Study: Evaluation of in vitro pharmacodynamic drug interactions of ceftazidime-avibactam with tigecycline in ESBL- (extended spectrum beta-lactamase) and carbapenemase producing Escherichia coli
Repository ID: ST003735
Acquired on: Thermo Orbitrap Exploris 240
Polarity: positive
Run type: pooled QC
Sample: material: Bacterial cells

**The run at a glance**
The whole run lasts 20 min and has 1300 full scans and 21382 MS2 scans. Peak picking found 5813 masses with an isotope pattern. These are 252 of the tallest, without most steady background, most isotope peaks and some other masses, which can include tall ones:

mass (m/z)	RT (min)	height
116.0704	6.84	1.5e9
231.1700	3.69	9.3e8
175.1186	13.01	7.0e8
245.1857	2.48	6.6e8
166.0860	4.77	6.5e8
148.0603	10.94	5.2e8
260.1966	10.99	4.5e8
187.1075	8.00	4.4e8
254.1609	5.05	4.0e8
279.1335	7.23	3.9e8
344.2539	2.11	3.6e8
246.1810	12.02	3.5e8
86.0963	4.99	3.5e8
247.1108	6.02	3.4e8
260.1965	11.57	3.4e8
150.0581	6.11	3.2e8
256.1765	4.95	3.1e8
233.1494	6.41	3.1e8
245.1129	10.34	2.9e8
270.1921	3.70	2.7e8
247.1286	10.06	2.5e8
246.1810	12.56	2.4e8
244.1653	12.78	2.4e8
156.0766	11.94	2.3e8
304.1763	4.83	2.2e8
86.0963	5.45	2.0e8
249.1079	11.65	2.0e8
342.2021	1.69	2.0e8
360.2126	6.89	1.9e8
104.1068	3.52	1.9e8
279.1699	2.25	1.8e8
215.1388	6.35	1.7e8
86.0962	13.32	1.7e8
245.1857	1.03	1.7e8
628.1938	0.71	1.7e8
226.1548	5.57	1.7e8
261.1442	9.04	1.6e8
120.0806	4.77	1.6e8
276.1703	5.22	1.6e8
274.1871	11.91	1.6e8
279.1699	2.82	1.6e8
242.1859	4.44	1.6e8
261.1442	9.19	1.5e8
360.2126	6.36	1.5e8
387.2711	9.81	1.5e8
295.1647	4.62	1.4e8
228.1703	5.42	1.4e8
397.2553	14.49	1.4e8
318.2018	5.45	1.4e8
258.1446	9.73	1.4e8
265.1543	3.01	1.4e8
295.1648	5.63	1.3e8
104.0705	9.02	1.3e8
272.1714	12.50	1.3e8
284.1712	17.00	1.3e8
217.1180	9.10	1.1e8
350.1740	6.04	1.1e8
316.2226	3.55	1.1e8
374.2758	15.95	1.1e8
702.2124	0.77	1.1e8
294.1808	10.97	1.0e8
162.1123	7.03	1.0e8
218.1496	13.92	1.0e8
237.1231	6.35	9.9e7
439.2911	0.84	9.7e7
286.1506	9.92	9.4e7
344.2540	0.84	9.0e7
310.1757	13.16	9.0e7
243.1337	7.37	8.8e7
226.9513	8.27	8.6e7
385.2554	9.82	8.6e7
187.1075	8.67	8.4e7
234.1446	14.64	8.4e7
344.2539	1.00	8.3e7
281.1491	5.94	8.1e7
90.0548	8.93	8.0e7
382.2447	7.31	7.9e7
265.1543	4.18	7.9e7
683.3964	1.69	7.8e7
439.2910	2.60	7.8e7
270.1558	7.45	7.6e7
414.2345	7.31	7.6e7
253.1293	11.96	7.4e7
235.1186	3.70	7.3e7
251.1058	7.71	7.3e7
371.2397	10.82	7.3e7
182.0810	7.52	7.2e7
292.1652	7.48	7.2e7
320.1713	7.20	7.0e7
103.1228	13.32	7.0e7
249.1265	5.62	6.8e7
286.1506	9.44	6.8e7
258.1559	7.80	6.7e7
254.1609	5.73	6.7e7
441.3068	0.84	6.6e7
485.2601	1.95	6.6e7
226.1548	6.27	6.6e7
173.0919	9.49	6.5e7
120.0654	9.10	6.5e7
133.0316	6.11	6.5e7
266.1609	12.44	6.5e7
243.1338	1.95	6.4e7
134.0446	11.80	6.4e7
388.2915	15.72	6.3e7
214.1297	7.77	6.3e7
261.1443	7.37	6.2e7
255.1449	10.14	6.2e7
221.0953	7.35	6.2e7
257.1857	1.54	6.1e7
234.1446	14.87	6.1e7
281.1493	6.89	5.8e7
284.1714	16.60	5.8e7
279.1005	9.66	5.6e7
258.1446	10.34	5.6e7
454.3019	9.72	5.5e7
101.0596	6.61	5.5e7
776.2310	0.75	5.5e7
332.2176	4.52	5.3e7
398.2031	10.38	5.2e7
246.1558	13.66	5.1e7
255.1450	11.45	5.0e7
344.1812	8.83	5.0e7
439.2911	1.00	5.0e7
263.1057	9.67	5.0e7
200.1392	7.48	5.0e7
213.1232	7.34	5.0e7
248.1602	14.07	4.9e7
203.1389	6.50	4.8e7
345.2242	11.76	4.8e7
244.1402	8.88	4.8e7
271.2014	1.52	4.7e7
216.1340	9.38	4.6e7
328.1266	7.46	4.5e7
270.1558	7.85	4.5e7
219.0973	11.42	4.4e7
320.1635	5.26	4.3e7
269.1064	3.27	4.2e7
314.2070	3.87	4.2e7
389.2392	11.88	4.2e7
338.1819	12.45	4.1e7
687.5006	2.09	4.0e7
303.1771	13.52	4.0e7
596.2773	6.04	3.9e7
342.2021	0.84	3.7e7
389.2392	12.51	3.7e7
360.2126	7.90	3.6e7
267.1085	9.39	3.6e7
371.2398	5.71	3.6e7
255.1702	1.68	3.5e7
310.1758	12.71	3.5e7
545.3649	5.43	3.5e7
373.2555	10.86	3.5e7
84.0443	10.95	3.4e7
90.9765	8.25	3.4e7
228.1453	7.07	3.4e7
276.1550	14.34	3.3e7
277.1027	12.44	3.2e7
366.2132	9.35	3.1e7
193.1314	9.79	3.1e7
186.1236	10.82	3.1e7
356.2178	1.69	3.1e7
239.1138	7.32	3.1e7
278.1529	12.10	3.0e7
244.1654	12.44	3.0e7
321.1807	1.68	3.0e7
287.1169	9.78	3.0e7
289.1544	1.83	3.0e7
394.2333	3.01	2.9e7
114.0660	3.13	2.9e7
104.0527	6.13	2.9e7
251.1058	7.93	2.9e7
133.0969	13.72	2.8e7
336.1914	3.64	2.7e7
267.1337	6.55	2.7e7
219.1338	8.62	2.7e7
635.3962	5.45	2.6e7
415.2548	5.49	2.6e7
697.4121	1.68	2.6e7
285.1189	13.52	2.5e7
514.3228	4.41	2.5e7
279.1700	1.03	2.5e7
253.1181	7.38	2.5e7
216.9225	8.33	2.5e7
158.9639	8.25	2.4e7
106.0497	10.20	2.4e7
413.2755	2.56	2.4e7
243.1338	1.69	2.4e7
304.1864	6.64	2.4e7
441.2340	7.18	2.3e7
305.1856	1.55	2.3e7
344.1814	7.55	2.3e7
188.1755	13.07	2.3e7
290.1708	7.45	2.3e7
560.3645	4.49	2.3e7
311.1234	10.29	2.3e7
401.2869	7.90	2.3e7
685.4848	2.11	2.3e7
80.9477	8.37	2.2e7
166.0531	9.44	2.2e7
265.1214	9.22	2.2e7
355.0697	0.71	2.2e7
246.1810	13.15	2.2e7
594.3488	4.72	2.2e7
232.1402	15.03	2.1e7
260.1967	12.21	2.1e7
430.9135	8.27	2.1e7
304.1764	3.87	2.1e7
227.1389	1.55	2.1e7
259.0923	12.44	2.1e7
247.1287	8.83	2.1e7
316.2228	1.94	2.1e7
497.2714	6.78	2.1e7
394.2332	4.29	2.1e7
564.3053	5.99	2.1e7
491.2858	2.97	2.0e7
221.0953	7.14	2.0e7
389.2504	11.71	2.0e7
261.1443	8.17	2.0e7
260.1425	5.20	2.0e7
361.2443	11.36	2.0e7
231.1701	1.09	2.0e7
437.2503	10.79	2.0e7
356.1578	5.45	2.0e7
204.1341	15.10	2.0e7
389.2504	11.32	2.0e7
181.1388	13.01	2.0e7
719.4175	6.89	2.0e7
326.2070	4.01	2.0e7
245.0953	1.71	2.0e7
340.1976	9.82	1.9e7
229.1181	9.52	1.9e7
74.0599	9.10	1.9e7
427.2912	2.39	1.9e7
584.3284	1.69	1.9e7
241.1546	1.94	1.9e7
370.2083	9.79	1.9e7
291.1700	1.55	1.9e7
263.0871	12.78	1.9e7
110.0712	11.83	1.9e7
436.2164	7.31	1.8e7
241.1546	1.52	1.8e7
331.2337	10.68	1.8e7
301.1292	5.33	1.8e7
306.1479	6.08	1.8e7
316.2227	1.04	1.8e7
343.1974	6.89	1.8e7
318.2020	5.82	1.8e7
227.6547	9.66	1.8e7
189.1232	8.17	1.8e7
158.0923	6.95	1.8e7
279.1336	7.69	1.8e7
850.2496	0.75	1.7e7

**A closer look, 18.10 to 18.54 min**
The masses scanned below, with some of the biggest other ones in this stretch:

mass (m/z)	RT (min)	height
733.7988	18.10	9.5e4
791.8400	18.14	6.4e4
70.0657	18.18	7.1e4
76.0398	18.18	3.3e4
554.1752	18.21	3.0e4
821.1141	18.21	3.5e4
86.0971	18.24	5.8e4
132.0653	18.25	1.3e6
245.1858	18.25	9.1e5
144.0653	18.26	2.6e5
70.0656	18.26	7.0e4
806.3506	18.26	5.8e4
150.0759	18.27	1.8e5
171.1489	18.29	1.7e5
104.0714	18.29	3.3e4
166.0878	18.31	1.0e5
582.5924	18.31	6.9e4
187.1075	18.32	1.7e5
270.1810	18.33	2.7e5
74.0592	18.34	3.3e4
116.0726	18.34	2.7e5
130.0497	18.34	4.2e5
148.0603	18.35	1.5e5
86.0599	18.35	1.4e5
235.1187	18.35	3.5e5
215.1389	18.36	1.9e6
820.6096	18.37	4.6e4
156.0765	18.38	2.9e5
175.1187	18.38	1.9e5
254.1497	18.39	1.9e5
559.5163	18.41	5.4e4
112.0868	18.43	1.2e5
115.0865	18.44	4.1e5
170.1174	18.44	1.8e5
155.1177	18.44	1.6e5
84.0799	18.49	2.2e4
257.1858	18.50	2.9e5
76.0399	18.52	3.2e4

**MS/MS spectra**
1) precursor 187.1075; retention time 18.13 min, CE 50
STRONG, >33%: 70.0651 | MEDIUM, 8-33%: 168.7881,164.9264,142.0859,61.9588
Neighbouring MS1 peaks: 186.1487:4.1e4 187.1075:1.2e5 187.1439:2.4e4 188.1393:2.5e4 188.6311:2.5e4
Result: C8H15N2O3+; most likely C8H14N2O3 as [M+H]+. No structure assigned. Estimated probability 0.84.
Chance of each structure for C8H14N2O3 [M+H]+:
- Alanyl-proline, CC(N)C(=O)N1CCCC1C(=O)O: 0.32
- none of these: 0.68
Assigned peaks:
- m/z 70.0651 C4H8N+ loss of C4H7NO3
- m/z 142.0859 C7H12NO2+ loss of CH3NO

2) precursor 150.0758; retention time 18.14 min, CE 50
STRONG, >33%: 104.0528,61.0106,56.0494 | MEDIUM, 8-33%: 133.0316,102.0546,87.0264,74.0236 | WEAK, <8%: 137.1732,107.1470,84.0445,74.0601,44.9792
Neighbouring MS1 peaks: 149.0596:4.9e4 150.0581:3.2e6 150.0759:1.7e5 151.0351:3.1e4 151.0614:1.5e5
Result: C5H12NO4+; most likely C5H11NO4 as [M+H]+. No structure assigned. Much of the strong signal is not assigned to this ion. The spectrum may be mixed.

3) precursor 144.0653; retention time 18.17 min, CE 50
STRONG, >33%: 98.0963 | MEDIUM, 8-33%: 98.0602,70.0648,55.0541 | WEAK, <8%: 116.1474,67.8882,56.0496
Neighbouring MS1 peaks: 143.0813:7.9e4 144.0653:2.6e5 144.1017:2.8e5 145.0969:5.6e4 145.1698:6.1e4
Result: C6H10NO3+; most likely C6H9NO3 as [M+H]+. No structure assigned. Much of the strong signal is not assigned to this ion. The spectrum may be mixed.

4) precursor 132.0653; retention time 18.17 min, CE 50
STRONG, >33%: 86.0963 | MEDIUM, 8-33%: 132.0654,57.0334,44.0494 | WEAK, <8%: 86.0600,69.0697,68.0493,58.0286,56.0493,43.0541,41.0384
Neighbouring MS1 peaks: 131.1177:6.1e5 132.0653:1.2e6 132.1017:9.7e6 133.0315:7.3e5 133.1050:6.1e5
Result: The ion is C5H10NO3+. Much of the strong signal is not assigned to this ion. The spectrum may be mixed.

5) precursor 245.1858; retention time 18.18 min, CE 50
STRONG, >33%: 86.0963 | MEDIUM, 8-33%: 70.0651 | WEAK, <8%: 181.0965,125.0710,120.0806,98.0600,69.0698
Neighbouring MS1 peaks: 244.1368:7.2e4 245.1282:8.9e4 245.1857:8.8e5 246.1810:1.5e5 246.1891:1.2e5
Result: [M+H]+ of C12H24N2O3; a weak lead is H-Leu-Ile-OH, CCC(C)C(NC(=O)C(N)CC(C)C)C(=O)O or something close to it. Estimated probability 0.58.
Assigned peaks:
- m/z 69.0698 C5H9+ loss of C7H16N2O3
- m/z 70.0651 C4H8N+ loss of C8H17NO3
- m/z 86.0963 C5H12N+ loss of C7H13NO3

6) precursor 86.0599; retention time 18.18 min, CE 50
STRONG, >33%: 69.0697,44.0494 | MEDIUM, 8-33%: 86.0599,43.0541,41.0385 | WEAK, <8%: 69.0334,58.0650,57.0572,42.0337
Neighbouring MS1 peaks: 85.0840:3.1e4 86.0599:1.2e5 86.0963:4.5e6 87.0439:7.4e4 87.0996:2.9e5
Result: C4H8NO+; most likely C4H7NO as [M+H]+. No structure assigned. Estimated probability 0.90. The spectrum may be mixed.
Chance of each structure for C4H7NO [M+H]+:
- pyrrolidin-3-one, O=C1CCNC1: 0.10
- 2-methylazetidin-3-one, CC1NCC1=O: 0.03
- none of these: 0.87
Assigned peaks:
- m/z 41.0385 C3H5+ loss of CH3NO
- m/z 42.0337 C2H4N+ loss of C2H4O
- m/z 43.0541 C3H7+ loss of HNCO
- m/z 44.0494 C2H6N+ loss of C2H2O
- m/z 86.0599 C4H8NO+ precursor

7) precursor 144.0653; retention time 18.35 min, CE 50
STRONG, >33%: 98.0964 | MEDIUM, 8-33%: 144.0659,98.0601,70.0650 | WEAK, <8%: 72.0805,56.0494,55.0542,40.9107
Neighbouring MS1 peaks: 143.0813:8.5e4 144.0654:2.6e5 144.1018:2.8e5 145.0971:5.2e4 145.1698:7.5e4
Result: C6H10NO3+; most likely C6H9NO3 as [M+H]+. No structure assigned. Much of the strong signal is not assigned to this ion. The spectrum may be mixed.

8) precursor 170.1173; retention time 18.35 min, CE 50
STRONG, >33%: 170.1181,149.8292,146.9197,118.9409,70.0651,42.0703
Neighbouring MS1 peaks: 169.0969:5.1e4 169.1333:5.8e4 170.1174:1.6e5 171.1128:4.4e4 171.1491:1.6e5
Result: C9H16NO2+; most likely C9H15NO2 as [M+H]+. No structure assigned. Much of the strong signal is not assigned to this ion.

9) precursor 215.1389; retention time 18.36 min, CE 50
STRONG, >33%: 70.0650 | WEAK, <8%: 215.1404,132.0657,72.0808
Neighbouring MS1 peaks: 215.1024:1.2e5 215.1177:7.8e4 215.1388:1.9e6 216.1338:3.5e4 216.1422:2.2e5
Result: Likely H-Pro-Val-OH, CC(C)C(NC(=O)C1CCCN1)C(=O)O or a close isomer (C10H18N2O3, [M+H]+). Estimated probability 0.78.
Assigned peaks:
- m/z 70.0650 C4H8N+ loss of C6H11NO3
- m/z 215.1404 C10H19N2O3+ precursor

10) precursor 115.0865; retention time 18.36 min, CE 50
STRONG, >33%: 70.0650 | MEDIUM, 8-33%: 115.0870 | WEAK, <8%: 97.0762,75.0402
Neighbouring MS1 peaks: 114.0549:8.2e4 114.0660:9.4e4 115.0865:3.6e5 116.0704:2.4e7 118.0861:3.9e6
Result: The ion is C5H11N2O+. Estimated probability 1.00.
Assigned peaks:
- m/z 70.0650 C4H8N+ loss of CH3NO
- m/z 115.0870 C5H11N2O+ precursor

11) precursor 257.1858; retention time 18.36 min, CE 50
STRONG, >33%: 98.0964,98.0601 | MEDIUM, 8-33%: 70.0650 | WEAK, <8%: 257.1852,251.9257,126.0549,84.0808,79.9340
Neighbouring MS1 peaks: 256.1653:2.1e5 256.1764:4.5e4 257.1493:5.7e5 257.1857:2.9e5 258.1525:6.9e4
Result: Tentative composition C13H25N2O3+. Estimated probability 0.83. The spectrum may be mixed.
Assigned peaks:
- m/z 70.0650 C4H8N+ loss of C9H17NO3
- m/z 84.0808 C5H10N+ loss of C8H15NO3
- m/z 98.0601 C5H8NO+ loss of C8H17NO2
- m/z 98.0964 C6H12N+ loss of C7H13NO3
- m/z 126.0549 C6H8NO2+ loss of C7H17NO
- m/z 257.1852 C13H25N2O3+ precursor

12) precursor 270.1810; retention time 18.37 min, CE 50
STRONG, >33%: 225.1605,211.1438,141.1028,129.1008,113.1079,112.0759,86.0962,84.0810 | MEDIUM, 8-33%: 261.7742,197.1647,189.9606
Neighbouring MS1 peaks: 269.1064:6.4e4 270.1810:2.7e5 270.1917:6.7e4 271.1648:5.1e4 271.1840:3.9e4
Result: Tentative composition C13H24N3O3+. Estimated probability 0.58.
Assigned peaks:
- m/z 84.0810 C5H10N+ loss of C8H14N2O3
- m/z 86.0962 C5H12N+ loss of C8H12N2O3
- m/z 112.0759 C6H10NO+ loss of C7H14N2O2
- m/z 113.1079 C6H13N2+ loss of C7H11NO3
- m/z 141.1028 C7H13N2O+ loss of C6H11NO2
- m/z 197.1647 C11H21N2O+ loss of C2H3NO2
- m/z 211.1438 C11H19N2O2+ loss of C2H5NO
- m/z 225.1605 C12H21N2O2+ loss of CH3NO

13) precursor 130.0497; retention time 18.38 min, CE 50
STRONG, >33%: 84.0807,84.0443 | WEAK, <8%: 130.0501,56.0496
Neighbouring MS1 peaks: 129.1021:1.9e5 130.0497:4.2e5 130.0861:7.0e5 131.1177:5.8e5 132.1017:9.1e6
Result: The ion is C5H8NO3+. Much of the strong signal is not assigned to this ion. The spectrum may be mixed.

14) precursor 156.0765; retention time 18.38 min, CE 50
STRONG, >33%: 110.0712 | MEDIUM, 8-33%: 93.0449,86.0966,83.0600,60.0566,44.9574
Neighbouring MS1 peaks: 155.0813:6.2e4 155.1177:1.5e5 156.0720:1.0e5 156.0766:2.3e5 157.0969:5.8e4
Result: Likely histidine, NC(Cc1c[nH]cn1)C(=O)O (C6H9N3O2, [M+H]+). Estimated probability 0.87. Likely class: Carboxylic acids and derivatives.
Chance of each structure for C6H9N3O2 [M+H]+:
- histidine, NC(Cc1c[nH]cn1)C(=O)O: 0.87
- none of these: 0.13
Assigned peaks:
- m/z 83.0600 C4H7N2+ from *Cc1c[nH]cn1
- m/z 93.0449 C5H5N2+ loss of CH5NO2
- m/z 110.0712 C5H8N3+ histidine immonium

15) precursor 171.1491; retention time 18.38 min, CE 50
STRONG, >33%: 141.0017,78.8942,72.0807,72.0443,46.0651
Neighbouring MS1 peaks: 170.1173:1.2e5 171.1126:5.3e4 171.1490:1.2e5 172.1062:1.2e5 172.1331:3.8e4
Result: C9H19N2O+; most likely C9H18N2O as [M+H]+. No structure assigned. Estimated probability 0.83.
Assigned peaks:
- m/z 46.0651 C2H8N+ loss of C7H11NO
- m/z 72.0443 C3H6NO+ loss of C6H13N
- m/z 72.0807 C4H10N+ loss of C5H9NO

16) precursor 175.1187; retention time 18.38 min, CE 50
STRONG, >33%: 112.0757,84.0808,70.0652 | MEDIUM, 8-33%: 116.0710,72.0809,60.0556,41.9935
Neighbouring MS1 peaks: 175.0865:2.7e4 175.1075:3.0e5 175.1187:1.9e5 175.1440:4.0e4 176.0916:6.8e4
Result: Likely Arginine, NC(N)=NCCCC(N)C(=O)O (C6H14N4O2, [M+H]+). Estimated probability 0.78. The spectrum may be mixed.
Chance of each structure for C6H14N4O2 [M+H]+:
- Arginine, NC(N)=NCCCC(N)C(=O)O: 0.78
- none of these: 0.22
Assigned peaks:
- m/z 70.0652 C4H8N+ loss of C2H7N3O2
- m/z 72.0809 C4H10N+ loss of C2H5N3O2
- m/z 84.0808 C5H10N+ loss of CH5N3O2
- m/z 116.0710 C5H10NO2+ from *CCCC(N)C(=O)O

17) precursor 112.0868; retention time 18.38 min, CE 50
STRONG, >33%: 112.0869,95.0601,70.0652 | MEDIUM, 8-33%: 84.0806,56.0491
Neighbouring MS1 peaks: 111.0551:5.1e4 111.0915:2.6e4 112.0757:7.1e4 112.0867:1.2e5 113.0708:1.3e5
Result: C5H10N3+; most likely C5H9N3 as [M+H]+. No structure assigned. Estimated probability 0.84.
Assigned peaks:
- m/z 56.0491 C3H6N+ loss of C2H4N2
- m/z 70.0652 C4H8N+ loss of CH2N2
- m/z 95.0601 C5H7N2+ loss of NH3
- m/z 112.0869 C5H10N3+ precursor

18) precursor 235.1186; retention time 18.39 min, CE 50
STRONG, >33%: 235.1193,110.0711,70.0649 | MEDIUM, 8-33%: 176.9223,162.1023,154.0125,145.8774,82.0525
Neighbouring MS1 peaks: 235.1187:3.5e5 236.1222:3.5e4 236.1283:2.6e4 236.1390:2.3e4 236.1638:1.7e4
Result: Likely Cyclo(his-pro), O=C1C(Cc2cnc[nH]2)N=C(O)C2CCCN12 (C11H14N4O2, [M+H]+). Estimated probability 0.84. Likely class: Carboxylic acids and derivatives.
Chance of each structure for C11H14N4O2 [M+H]+:
- Cyclo(his-pro), O=C1C(Cc2cnc[nH]2)N=C(O)C2CCCN12: 0.84
- none of these: 0.16
Assigned peaks:
- m/z 70.0649 C4H8N+ pyrrolinium (proline/pyrrolidine immonium)
- m/z 110.0711 C5H8N3+ histidine immonium
- m/z 162.1023 C9H12N3+ loss of C2H3NO2
- m/z 235.1193 C11H15N4O2+ precursor

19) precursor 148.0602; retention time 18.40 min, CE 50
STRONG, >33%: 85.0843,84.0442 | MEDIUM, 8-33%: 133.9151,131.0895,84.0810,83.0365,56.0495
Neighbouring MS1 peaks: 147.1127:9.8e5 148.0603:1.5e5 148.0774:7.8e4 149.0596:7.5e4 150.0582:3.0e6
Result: Likely glutamic acid, NC(CCC(=O)O)C(=O)O (C5H9NO4, [M+H]+). Estimated probability 0.88. The spectrum may be mixed.
Chance of each structure for C5H9NO4 [M+H]+:
- glutamic acid, NC(CCC(=O)O)C(=O)O: 0.88
- none of these: 0.12
Assigned peaks:
- m/z 56.0495 C3H6N+ loss of C2H4O4
- m/z 84.0442 C4H6NO+ loss of CH2O2 + H2O

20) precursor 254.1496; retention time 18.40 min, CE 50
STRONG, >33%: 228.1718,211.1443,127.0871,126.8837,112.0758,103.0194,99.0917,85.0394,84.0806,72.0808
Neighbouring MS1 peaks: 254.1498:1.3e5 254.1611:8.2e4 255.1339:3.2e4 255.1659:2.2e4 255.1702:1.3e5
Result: Tentative composition C12H20N3O3+. Estimated probability 0.78.
Assigned peaks:
- m/z 72.0808 C4H10N+ loss of C8H10N2O3
- m/z 84.0806 C5H10N+ loss of C7H10N2O3
- m/z 85.0394 C3H5N2O+ loss of C9H15NO2
- m/z 99.0917 C5H11N2+ loss of C7H9NO3
- m/z 112.0758 C6H10NO+ loss of C6H10N2O2
- m/z 127.0871 C6H11N2O+ loss of C6H9NO2
- m/z 211.1443 C11H19N2O2+ loss of HNCO

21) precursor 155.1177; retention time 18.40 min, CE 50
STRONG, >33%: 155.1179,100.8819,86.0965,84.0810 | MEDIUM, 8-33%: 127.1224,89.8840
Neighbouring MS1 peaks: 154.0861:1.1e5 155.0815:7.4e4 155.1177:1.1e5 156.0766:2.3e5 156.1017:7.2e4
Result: C8H15N2O+; most likely C8H14N2O as [M+H]+. No structure assigned. Estimated probability 0.79.
Chance of each structure for C8H14N2O [M+H]+:
- 2,4-dimethyl-4-propyl-1H-imidazol-5-one, CCCC1(C)N=C(C)NC1=O: 0.10
- 1-methyl-2-methylidene-5-propan-2-ylimidazolidin-4-one, C=C1NC(=O)C(C(C)C)N1C: 0.03
- none of these: 0.87
Assigned peaks:
- m/z 84.0810 C5H10N+ loss of C3H5NO
- m/z 86.0965 C5H12N+ loss of C3H3NO
- m/z 127.1224 C7H15N2+ loss of CO
- m/z 155.1179 C8H15N2O+ precursor

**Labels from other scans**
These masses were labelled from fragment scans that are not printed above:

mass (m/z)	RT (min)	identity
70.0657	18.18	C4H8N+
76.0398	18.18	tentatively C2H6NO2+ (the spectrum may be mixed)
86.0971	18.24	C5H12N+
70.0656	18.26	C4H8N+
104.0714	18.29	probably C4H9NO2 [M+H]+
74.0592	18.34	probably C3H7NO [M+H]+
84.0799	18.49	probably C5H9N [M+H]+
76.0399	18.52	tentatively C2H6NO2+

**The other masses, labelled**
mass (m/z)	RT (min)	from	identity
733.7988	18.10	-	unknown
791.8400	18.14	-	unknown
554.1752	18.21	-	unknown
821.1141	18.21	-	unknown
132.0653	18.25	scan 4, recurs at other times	probably C5H10NO3+ (the spectrum may be mixed) (perhaps background, or a peak's tail)
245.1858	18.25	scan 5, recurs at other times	tentatively H-Leu-Ile-OH or an isomer, C12H24N2O3 [M+H]+ (perhaps background, or a peak's tail)
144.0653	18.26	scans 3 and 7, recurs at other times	probably C6H9NO3 [M+H]+ (the spectrum may be mixed) (perhaps background, or a peak's tail)
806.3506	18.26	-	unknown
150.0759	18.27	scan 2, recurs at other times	probably C5H11NO4 [M+H]+ (the spectrum may be mixed) (perhaps background, or a peak's tail)
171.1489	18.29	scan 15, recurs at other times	probably C9H18N2O [M+H]+ (perhaps background, or a peak's tail)
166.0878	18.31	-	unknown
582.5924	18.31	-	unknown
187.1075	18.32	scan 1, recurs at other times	probably C8H14N2O3 [M+H]+ (perhaps background, or a peak's tail)
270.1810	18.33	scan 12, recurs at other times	tentatively C13H24N3O3+ (perhaps background, or a peak's tail)
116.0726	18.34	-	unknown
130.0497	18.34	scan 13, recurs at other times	probably C5H8NO3+ (the spectrum may be mixed) (perhaps background, or a peak's tail)
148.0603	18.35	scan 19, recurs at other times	likely glutamic acid, C5H9NO4 [M+H]+ (the spectrum may be mixed) (perhaps background, or a peak's tail)
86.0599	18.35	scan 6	probably C4H7NO [M+H]+ (the spectrum may be mixed)
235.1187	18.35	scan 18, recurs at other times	likely Cyclo(his-pro), C11H14N4O2 [M+H]+ (perhaps background, or a peak's tail)
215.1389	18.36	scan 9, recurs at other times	likely H-Pro-Val-OH or an isomer, C10H18N2O3 [M+H]+ (perhaps background, or a peak's tail)
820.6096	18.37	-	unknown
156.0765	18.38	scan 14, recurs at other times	likely histidine, C6H9N3O2 [M+H]+ (perhaps background, or a peak's tail)
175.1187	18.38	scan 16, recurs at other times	likely Arginine, C6H14N4O2 [M+H]+ (the spectrum may be mixed) (perhaps background, or a peak's tail)
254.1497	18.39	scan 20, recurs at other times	tentatively C12H20N3O3+ (perhaps background, or a peak's tail)
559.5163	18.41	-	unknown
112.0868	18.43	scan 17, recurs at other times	probably C5H9N3 [M+H]+ (perhaps background, or a peak's tail)
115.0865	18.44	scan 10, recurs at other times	C5H11N2O+ (perhaps background, or a peak's tail)
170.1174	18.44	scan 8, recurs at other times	probably C9H15NO2 [M+H]+ (the spectrum may be mixed) (perhaps background, or a peak's tail)
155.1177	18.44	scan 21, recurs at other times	probably C8H14N2O [M+H]+ (perhaps background, or a peak's tail)
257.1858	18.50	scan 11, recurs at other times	tentatively C13H25N2O3+ (the spectrum may be mixed) (perhaps background, or a peak's tail)